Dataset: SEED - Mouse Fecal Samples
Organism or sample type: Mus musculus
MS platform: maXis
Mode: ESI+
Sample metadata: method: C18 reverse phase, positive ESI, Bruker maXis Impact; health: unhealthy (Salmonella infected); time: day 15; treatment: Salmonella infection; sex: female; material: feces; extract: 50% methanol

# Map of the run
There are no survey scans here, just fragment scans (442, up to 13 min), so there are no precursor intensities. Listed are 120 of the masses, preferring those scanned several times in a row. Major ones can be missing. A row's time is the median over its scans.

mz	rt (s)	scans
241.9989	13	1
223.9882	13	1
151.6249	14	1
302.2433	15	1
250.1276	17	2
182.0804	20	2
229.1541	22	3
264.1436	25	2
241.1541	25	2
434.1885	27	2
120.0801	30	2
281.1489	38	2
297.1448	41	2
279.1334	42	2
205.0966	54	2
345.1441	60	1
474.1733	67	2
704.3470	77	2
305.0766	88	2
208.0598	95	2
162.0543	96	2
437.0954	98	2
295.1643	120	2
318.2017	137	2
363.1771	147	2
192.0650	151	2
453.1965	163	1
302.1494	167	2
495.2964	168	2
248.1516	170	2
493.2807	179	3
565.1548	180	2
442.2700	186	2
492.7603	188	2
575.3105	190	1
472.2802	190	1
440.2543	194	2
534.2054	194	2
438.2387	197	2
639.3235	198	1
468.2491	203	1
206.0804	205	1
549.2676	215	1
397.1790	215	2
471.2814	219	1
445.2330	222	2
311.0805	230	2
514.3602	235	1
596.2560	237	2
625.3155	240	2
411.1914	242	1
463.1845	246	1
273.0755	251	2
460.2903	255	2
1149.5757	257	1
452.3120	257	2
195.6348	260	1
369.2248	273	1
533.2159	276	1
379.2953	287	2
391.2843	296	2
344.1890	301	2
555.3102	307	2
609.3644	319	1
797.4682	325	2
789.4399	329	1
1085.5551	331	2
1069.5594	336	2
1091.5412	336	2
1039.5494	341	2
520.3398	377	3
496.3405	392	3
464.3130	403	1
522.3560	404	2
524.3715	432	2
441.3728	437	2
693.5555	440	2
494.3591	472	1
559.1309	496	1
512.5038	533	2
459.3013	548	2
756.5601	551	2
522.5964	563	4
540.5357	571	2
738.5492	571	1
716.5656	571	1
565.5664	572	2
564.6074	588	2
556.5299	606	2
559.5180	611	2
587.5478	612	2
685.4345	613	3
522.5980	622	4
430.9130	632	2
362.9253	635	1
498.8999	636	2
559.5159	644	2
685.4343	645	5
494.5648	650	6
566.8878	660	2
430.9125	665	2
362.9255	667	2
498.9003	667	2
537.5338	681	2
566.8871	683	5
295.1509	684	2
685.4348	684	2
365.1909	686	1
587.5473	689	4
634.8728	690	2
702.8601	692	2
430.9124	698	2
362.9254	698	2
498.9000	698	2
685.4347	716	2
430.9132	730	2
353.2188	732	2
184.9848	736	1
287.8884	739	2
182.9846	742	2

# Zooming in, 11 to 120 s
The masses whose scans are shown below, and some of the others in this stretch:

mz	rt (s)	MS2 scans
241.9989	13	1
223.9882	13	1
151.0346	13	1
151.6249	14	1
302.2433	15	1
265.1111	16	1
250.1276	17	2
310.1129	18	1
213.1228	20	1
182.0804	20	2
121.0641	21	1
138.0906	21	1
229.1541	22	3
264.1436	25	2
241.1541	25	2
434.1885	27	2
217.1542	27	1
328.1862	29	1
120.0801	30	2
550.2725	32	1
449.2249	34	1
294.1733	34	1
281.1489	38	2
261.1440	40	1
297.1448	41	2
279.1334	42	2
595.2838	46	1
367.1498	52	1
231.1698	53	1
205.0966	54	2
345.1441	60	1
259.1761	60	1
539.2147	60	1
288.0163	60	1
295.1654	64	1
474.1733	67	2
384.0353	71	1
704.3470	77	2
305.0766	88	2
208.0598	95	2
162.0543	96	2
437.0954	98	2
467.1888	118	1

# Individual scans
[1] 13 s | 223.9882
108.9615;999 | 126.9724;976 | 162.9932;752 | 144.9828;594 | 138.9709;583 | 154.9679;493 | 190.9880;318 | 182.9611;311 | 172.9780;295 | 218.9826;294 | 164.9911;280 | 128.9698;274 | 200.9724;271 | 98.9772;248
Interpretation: Reads as inorganic or metal-containing ion. Estimated probability 0.80.

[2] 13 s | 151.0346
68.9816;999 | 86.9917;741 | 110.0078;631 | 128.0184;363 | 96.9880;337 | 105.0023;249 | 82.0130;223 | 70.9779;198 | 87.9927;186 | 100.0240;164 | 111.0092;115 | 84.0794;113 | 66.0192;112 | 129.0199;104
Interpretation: Probably not a sample metabolite as such: magnesium adduct ion, MgC5H7N2O2+. Estimated probability 0.53.

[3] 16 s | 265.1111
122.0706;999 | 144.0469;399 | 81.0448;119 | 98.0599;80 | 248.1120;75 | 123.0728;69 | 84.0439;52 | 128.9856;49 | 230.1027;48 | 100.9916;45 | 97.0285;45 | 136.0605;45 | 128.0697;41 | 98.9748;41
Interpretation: Ion formula C12H17N4OS+; adduct and structure open. Estimated probability 1.00. Class: Diazines.
Peak assignments:
  144.0469 C6H10NOS+
  122.0706 C6H8N3+
  98.0599 C5H8NO+
  84.0439 C4H6NO+
  81.0448 C4H5N2+

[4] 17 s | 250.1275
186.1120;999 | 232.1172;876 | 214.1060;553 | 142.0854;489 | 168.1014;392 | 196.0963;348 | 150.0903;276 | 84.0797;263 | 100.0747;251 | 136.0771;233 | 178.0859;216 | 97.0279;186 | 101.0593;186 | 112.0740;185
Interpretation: Likely formula C10H19NO6 ([M+H]+, ion C10H20NO6+). Estimated probability 0.98.
Structure candidates for C10H19NO6 [M+H]+, most likely first:
  O=C(O)CCCCNCC(=O)C(O)C(O)CO (in silico), p=0.06
  O=C(O)CCCCNCC1(O)OCC(O)C1O, p=0.05
  none of these, p=0.89
Peak assignments:
  232.1172 C10H18NO5+ loss of H2O
  214.1060 C10H16NO4+ loss of 2 H2O
  196.0963 C10H14NO3+ loss of 3 H2O
  186.1120 C9H16NO3+ loss of CH2O2 + H2O
  178.0859 C10H12NO2+
  168.1014 C9H14NO2+
  150.0903 C9H12NO+
  142.0854 C7H12NO2+
  101.0593 C5H9O2+
  100.0747 C5H10NO+
  97.0279 C5H5O2+
  84.0797 C5H10N+

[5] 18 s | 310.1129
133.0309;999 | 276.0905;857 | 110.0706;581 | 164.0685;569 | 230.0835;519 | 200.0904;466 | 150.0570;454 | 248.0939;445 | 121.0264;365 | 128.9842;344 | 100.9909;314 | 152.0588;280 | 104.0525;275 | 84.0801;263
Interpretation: Ion formula C11H20NO9+; adduct and structure open. This scan alone may not settle the call. Some main peaks are unassigned, so the spectrum may be mixed.

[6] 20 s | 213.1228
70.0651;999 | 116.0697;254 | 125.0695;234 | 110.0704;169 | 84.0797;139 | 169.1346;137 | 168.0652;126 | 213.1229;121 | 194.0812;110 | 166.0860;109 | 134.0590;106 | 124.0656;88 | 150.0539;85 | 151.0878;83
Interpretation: Likely formula C10H16N2O3 ([M+H]+, ion C10H17N2O3+). Estimated probability 0.77. Class: Carboxylic acids and derivatives.
Peak assignments:
  213.1229 C10H17N2O3+ precursor
  168.0652 C8H10NO3+ loss of C2H7N
  166.0860 C9H12NO2+ loss of CH5NO
  150.0539 C8H8NO2+
  134.0590 C8H8NO+
  125.0695 C6H9N2O+ loss of C4H8O2
  116.0697 C5H10NO2+ loss of C5H7NO
  84.0797 C5H10N+
  70.0651 C4H8N+

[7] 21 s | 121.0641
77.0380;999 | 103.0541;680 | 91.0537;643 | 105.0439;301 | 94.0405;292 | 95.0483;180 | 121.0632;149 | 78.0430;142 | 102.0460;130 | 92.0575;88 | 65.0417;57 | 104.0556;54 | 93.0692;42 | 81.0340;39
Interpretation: Ion formula C8H9O+; adduct and structure open. Estimated probability 1.00.
Peak assignments:
  121.0632 C8H9O+ precursor
  103.0541 C8H7+ loss of H2O
  102.0460 C8H6+•
  95.0483 C6H7O+ loss of C2H2
  94.0405 C6H6O+•
  93.0692 C7H9+ loss of CO
  91.0537 C7H7+ loss of CH2O
  77.0380 C6H5+ loss of C2H4O

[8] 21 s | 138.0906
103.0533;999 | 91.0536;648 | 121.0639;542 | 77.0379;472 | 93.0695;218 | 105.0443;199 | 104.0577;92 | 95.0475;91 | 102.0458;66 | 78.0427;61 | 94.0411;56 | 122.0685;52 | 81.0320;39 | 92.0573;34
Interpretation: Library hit: Tyramine; C8H11NO; [M+H]+; NCCc1ccc(O)cc1. Regioisomers cannot be ruled out by MS2. Belongs to Benzene and substituted derivatives.
Peak assignments:
  121.0639 C8H9O+ loss of NH3
  103.0533 C8H7+ loss of H2O + NH3
  93.0695 C7H9+ loss of CH3NO
  91.0536 C7H7+ benzyl/tropylium
  77.0379 C6H5+ phenyl

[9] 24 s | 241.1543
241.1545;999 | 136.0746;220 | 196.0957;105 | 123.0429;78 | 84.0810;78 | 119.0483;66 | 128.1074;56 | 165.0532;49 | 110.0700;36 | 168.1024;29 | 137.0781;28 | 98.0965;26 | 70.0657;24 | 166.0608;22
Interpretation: Ion formula C12H21N2O3+; adduct and structure open. Estimated probability 0.98. Class: Carboxylic acids and derivatives.
Peak assignments:
  241.1545 C12H21N2O3+ precursor
  196.0957 C10H14NO3+ loss of C2H7N
  166.0608 C9H10O3+•
  136.0746 C8H10NO+
  128.1074 C7H14NO+
  123.0429 C7H7O2+
  119.0483 C8H7O+
  98.0965 C6H12N+
  84.0810 C5H10N+
  70.0657 C4H8N+

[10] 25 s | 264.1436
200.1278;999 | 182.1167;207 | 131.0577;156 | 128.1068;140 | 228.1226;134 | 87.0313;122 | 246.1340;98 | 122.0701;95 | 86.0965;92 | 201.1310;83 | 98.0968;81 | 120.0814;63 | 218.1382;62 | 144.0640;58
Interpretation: Likely formula C11H21NO6 ([M+H]+, ion C11H22NO6+). Estimated probability 0.95. Class: Carboxylic acids and derivatives.
Structure candidates for C11H21NO6 [M+H]+, most likely first:
  CC(C)CC(NCC(=O)C(O)C(O)CO)C(=O)O, p=0.19
  CC(C)CC(NCC1(O)OCC(O)C1O)C(=O)O (in silico), p=0.16
  none of these, p=0.65
Peak assignments:
  246.1340 C11H20NO5+ loss of H2O
  228.1226 C11H18NO4+ loss of 2 H2O
  218.1382 C10H20NO4+ loss of CH2O2
  200.1278 C10H18NO3+ loss of CH2O2 + H2O
  182.1167 C10H16NO2+
  144.0640 C6H10NO3+
  128.1068 C7H14NO+
  120.0814 C8H10N+
  98.0968 C6H12N+
  86.0965 C5H12N+

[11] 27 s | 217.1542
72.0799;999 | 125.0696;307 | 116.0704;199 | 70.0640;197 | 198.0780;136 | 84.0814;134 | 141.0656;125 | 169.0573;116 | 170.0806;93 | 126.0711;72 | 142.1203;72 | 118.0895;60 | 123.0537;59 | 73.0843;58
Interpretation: Likely formula C10H20N2O3 ([M+H]+, ion C10H21N2O3+). Estimated probability 0.92. Class: Carboxylic acids and derivatives.
Peak assignments:
  116.0704 C5H10NO2+
  84.0814 C5H10N+
  72.0799 C4H10N+
  70.0640 C4H8N+

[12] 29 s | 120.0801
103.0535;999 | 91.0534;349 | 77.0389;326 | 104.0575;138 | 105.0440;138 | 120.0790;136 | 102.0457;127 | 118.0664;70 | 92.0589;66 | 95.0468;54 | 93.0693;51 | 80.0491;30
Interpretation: Ion formula C8H10N+; adduct and structure open. Estimated probability 1.00.
Peak assignments:
  120.0790 C8H10N+ precursor
  103.0535 C8H7+ loss of NH3
  102.0457 C8H6+•
  93.0693 C7H9+ loss of HCN
  91.0534 C7H7+ loss of CH3N
  77.0389 C6H5+ loss of C2H5N

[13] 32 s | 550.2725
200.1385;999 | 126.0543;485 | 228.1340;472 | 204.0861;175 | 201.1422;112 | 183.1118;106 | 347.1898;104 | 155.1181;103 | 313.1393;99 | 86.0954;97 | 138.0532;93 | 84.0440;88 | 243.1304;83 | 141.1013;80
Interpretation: Likely formula C22H39N5O11 ([M+H]+, ion C22H40N5O11+). Estimated probability 0.99.
Structure candidates for C22H39N5O11 [M+H]+, most likely first:
  CC(=O)NC1C(OC(C)C(NC(=O)C(CC(C)C)NC(=O)C(N)CC(N)=O)C(=O)O)OC(CO)C(O)C1O (in silico), p=0.07
  CC(=O)NC1C(NC(=O)CC(N)C(=O)NC(CC(C)C)C(=O)NC(C(=O)O)C(C)O)OC(CO)C(O)C1O (in silico), p=0.07
  CCC(C)C(NC(=O)C(N)CC(N)=O)C(=O)NC(C(=O)O)C(C)OC1OC(CO)C(O)C(O)C1NC(C)=O (in silico), p=0.03
  none of these, p=0.83
Peak assignments:
  347.1898 C14H27N4O6+
  313.1393 C14H21N2O6+
  243.1304 C6H19N4O6+
  228.1340 C10H18N3O3+
  200.1385 C9H18N3O2+
  183.1118 C9H15N2O2+
  155.1181 C8H15N2O+
  141.1013 C7H13N2O+
  126.0543 C6H8NO2+
  86.0954 C5H12N+
  84.0440 C4H6NO+

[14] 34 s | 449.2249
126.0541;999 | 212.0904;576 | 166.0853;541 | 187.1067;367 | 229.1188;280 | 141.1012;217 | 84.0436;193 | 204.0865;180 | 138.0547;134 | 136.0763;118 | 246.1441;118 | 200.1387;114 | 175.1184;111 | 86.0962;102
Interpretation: Likely formula C18H32N4O9 ([M+H]+, ion C18H33N4O9+). Estimated probability 0.98.
Structure candidates for C18H32N4O9 [M+H]+, most likely first:
  CC(=O)NC1C(NC(=O)CC(N)C(=O)NC(CC(C)C)C(=O)O)OC(CO)C(O)C1O (in silico), p=0.12
  CCC(C)C(NC(=O)C(N)CC(=O)NC1OC(CO)C(O)C(O)C1NC(C)=O)C(=O)O (in silico), p=0.05
  none of these, p=0.83
Peak assignments:
  246.1441 C10H20N3O4+
  229.1188 C10H17N2O4+
  212.0904 C10H14NO4+
  204.0865 C8H14NO5+
  200.1387 C9H18N3O2+
  187.1067 C8H15N2O3+
  175.1184 C6H15N4O2+
  166.0853 C9H12NO2+
  141.1012 C7H13N2O+
  138.0547 C7H8NO2+
  126.0541 C6H8NO2+
  86.0962 C5H12N+
  84.0436 C4H6NO+

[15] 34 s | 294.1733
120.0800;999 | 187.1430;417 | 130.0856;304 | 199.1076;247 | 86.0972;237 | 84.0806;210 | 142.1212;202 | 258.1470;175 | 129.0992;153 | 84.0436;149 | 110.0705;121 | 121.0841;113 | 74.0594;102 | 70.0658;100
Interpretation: Fragments with one fitting formula: 120.0800 C8H10N+, 86.0972 C5H12N+, 84.0806 C5H10N+, 84.0436 C4H6NO+, 74.0594 C3H8NO+, 70.0658 C4H8N+.

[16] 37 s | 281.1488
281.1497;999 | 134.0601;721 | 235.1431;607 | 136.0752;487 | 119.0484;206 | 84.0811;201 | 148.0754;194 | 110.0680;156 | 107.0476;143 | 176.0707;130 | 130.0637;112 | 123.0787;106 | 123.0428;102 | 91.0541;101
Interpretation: Likely formula C14H20N2O4 ([M+H]+, ion C14H21N2O4+). Estimated probability 0.79. Class: Carboxylic acids and derivatives.
Structure candidates for C14H20N2O4 [M+H]+, most likely first:
  CCCNCC(=O)NC(Cc1ccc(O)cc1)C(=O)O, p=0.11
  CC(C)NCC(=O)NC(Cc1ccc(O)cc1)C(=O)O, p=0.08
  2-(5-aminopentanoylamino)-3-(4-hydroxyphenyl)propanoic acid, NCCCCC(=O)NC(Cc1ccc(O)cc1)C(=O)O, p=0.07
  none of these, p=0.74
Peak assignments:
  281.1497 C14H21N2O4+ precursor
  235.1431 C13H19N2O2+ loss of CH2O2
  176.0707 C10H10NO2+
  148.0754 C9H10NO+
  136.0752 C8H10NO+
  134.0601 C8H8NO+
  130.0637 C9H8N+
  123.0428 C7H7O2+
  119.0484 C8H7O+
  107.0476 C7H7O+
  91.0541 C7H7+
  84.0811 C5H10N+

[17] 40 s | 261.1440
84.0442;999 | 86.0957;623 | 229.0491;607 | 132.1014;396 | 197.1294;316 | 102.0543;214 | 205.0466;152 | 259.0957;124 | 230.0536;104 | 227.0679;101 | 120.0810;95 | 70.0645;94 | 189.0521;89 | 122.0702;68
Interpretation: Likely formula C11H20N2O5 ([M+H]+, ion C11H21N2O5+). Estimated probability 0.97. Class: Carboxylic acids and derivatives.
Structure candidates for C11H20N2O5 [M+H]+, most likely first:
  Glu-Leu, CC(C)CC(NC(=O)C(N)CCC(=O)O)C(=O)O, p=0.14
  glutamylisoleucine, CCC(C)C(NC(=O)C(N)CCC(=O)O)C(=O)O, p=0.05
  none of these, p=0.81
Peak assignments:
  132.1014 C6H14NO2+
  120.0810 C8H10N+
  102.0543 C4H8NO2+
  86.0957 C5H12N+
  84.0442 C4H6NO+
  70.0645 C4H8N+

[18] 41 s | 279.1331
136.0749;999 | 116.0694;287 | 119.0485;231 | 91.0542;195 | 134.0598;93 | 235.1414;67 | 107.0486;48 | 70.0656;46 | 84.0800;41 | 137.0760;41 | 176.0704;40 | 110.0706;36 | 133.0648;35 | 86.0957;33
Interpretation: C14H18N2O4, [M+H]+: tyrosyl-proline or an isomer (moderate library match). NC(Cc1ccc(O)cc1)C(=O)N1CCCC1C(=O)O. Belongs to Carboxylic acids and derivatives.
Peak assignments:
  136.0749 C8H10NO+
  119.0485 C8H7O+
  116.0694 C5H10NO2+
  91.0542 C7H7+
  86.0957 C5H12N+
  84.0800 C5H10N+
  70.0656 C4H8N+

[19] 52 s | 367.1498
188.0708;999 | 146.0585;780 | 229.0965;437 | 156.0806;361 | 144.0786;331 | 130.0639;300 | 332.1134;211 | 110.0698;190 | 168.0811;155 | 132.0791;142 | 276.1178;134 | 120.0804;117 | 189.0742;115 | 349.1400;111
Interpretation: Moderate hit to 1-beta-D-Glucopyranosyl-L-tryptophan, c1ccc2c(c1)c(CC(N)C(=O)O)cn2C1OC(CO)C(O)C(O)C1O; C17H22N2O7 as [M+H]+. The formula is firmer than the structure. Belongs to Nucleosides, nucleotides, and analogues > Nucleoside and nucleotide analogues.
Peak assignments:
  332.1134 C17H18NO6+ loss of H2O + NH3
  229.0965 C13H13N2O2+
  188.0708 C11H10NO2+
  168.0811 C12H10N+
  156.0806 C11H10N+
  146.0585 C9H8NO+
  132.0791 C9H10N+
  130.0639 C9H8N+

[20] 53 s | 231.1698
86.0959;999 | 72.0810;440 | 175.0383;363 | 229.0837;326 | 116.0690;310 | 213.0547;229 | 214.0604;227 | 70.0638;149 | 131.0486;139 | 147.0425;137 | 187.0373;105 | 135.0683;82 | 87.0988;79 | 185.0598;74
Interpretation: Likely formula C11H22N2O3 ([M+H]+, ion C11H23N2O3+). Estimated probability 0.96. Class: Carboxylic acids and derivatives.
Structure candidates for C11H22N2O3 [M+H]+, most likely first:
  Valylleucine, CC(C)CC(NC(=O)C(N)C(C)C)C(=O)O, p=0.08
  ValylIsoleucine, CCC(C)C(NC(=O)C(N)C(C)C)C(=O)O, p=0.04
  none of these, p=0.88
Peak assignments:
  116.0690 C5H10NO2+
  86.0959 C5H12N+
  72.0810 C4H10N+
  70.0638 C4H8N+

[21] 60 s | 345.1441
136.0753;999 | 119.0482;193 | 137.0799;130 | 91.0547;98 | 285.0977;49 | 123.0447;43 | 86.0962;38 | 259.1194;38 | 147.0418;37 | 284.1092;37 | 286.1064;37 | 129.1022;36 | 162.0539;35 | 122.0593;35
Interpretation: Level 3: C18H20N2O5 | [M+H]+ | Tyr-Tyr or isomer | NC(Cc1ccc(O)cc1)C(=O)NC(Cc1ccc(O)cc1)C(=O)O. Class: Organic acids and derivatives / Carboxylic acids and derivatives.
Peak assignments:
  162.0539 C9H8NO2+
  136.0753 C8H10NO+
  129.1022 C6H13N2O+
  119.0482 C8H7O+
  91.0547 C7H7+
  86.0962 C5H12N+

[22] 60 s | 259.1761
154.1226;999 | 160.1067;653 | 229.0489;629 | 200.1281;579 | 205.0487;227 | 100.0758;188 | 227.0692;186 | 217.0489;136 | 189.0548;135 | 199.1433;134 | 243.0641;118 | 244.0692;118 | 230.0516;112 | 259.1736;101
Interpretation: Likely formula C11H22N4O3 ([M+H]+, ion C11H23N4O3+). Estimated probability 0.94. Class: Carboxylic acids and derivatives.
Structure candidates for C11H22N4O3 [M+H]+, most likely first:
  CC(C)C(NC(=O)CCCCN=C(N)N)C(=O)O (in silico), p=0.15
  none of these, p=0.85
Peak assignments:
  259.1736 C11H23N4O3+ precursor
  200.1281 C10H18NO3+ loss of CH5N3
  199.1433 C10H19N2O2+ loss of CH4N2O
  160.1067 C6H14N3O2+ loss of C5H9NO
  154.1226 C9H16NO+
  100.0758 C5H10NO+

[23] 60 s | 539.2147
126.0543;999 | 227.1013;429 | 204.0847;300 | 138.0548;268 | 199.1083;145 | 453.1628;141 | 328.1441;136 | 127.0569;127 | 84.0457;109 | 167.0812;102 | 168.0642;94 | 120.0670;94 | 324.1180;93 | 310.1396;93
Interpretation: Fragments with one fitting formula: 138.0548 C7H8NO2+.

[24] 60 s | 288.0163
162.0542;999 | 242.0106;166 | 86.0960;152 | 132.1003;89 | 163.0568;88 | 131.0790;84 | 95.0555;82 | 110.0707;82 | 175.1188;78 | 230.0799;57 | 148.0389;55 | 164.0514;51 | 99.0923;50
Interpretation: Losses from the precursor: CH2O2 to 242.0106. Ranked ion formulas (unconfirmed): C10H10NO7S+, score 0.52. If right, neutral C10H9NO7S, [M+H]+. Assuming C10H10NO7S+: fragment formulas: 242.0106 C9H8NO5S+, 162.0542 C9H8NO2+, 148.0389 C8H6NO2+.

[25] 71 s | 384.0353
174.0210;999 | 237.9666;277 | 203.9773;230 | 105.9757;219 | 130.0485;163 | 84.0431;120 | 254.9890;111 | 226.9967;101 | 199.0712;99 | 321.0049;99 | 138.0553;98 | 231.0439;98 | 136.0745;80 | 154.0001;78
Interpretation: Best ion formula, uncertain: C11H18N3O6S3+. Estimated probability 0.69.
Structure candidates for C11H19N3O7S3 [M+H-H2O]+, most likely first:
  NC(CCC(=O)NC(CSSSCC(N)C(=O)O)C(=O)O)C(=O)O (in silico), p=0.09
  NC(CSSSCC(N)C(=O)NC(CCC(=O)O)C(=O)O)C(=O)O (in silico), p=0.08
  none of these, p=0.83
Peak assignments:
  254.9890 C9H7N2O3S2+
  237.9666 C6H8NO3S3+
  231.0439 C8H11N2O4S+
  226.9967 C5H11N2O2S3+
  203.9773 C6H6NO3S2+
  199.0712 C8H11N2O4+
  174.0210 C6H8NO3S+
  138.0553 C7H8NO2+
  136.0745 C8H10NO+
  130.0485 C5H8NO3+
  105.9757 CNO5+
  84.0431 C4H6NO+

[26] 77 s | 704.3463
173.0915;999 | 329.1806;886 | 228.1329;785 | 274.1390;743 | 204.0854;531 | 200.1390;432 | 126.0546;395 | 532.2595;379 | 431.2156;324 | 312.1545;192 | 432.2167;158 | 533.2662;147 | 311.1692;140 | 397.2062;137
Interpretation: Likely formula C29H49N7O13 ([M+H]+, ion C29H50N7O13+). Estimated probability 0.92.
Peak assignments:
  431.2156 C23H31N2O6+
  228.1329 C10H18N3O3+
  204.0854 C8H14NO5+
  200.1390 C9H18N3O2+
  173.0915 C7H13N2O3+
  126.0546 C6H8NO2+

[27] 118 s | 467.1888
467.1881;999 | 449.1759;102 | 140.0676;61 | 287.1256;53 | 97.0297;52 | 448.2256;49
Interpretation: Best ion formula, uncertain: C21H32NaO10+.

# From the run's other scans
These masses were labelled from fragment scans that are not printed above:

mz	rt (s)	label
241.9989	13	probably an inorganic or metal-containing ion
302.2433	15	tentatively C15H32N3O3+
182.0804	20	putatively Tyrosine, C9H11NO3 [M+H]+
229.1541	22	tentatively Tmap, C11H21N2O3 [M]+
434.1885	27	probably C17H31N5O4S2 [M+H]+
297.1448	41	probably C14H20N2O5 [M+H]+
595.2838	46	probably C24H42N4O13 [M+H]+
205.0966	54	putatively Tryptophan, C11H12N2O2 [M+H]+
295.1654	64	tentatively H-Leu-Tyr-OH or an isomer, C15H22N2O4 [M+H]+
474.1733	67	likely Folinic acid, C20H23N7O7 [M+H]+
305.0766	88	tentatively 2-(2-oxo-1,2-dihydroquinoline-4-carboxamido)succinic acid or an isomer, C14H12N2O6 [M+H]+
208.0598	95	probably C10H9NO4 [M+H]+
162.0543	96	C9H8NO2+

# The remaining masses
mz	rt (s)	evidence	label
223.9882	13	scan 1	probably an inorganic or metal-containing ion
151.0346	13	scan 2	probably a magnesium adduct ion
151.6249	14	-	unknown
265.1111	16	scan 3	C12H17N4OS+
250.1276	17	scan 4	probably C10H19NO6 [M+H]+
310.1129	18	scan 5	probably C11H20NO9+ (the spectrum may be mixed)
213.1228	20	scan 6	probably C10H16N2O3 [M+H]+
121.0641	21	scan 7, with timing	probably [M+H-NH3]+ of the molecule that gives 138.0906 (putatively Tyramine)
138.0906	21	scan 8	putatively Tyramine, C8H11NO [M+H]+
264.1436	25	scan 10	probably C11H21NO6 [M+H]+
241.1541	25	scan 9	C12H21N2O3+
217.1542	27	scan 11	probably C10H20N2O3 [M+H]+
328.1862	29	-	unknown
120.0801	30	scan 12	C8H10N+
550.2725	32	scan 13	probably C22H39N5O11 [M+H]+
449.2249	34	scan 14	probably C18H32N4O9 [M+H]+
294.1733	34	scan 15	unknown
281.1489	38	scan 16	probably C14H20N2O4 [M+H]+
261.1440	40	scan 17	probably C11H20N2O5 [M+H]+
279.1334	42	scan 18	tentatively tyrosyl-proline or an isomer, C14H18N2O4 [M+H]+
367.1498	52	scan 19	tentatively 1-beta-D-Glucopyranosyl-L-tryptophan or an isomer, C17H22N2O7 [M+H]+
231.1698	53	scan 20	probably C11H22N2O3 [M+H]+
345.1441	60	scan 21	tentatively Tyr-Tyr or an isomer, C18H20N2O5 [M+H]+
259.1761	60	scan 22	probably C11H22N4O3 [M+H]+
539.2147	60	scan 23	unknown
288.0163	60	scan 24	unknown
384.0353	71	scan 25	tentatively C11H18N3O6S3+
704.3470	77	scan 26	probably C29H49N7O13 [M+H]+
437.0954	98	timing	probably [2M+Na]+ of the molecule that gives 208.0598 (C10H9NO4)
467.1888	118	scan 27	tentatively C21H32NaO10+

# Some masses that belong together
- At 21 s, 2 masses probably come from one molecule, putatively Tyramine (C8H11NO): 138.0906 [M+H]+ and 121.0641 [M+H-NH3]+.
- At 95 s, 2 masses probably come from one molecule, C10H9NO4: 208.0598 [M+H]+ and 437.0954 [2M+Na]+.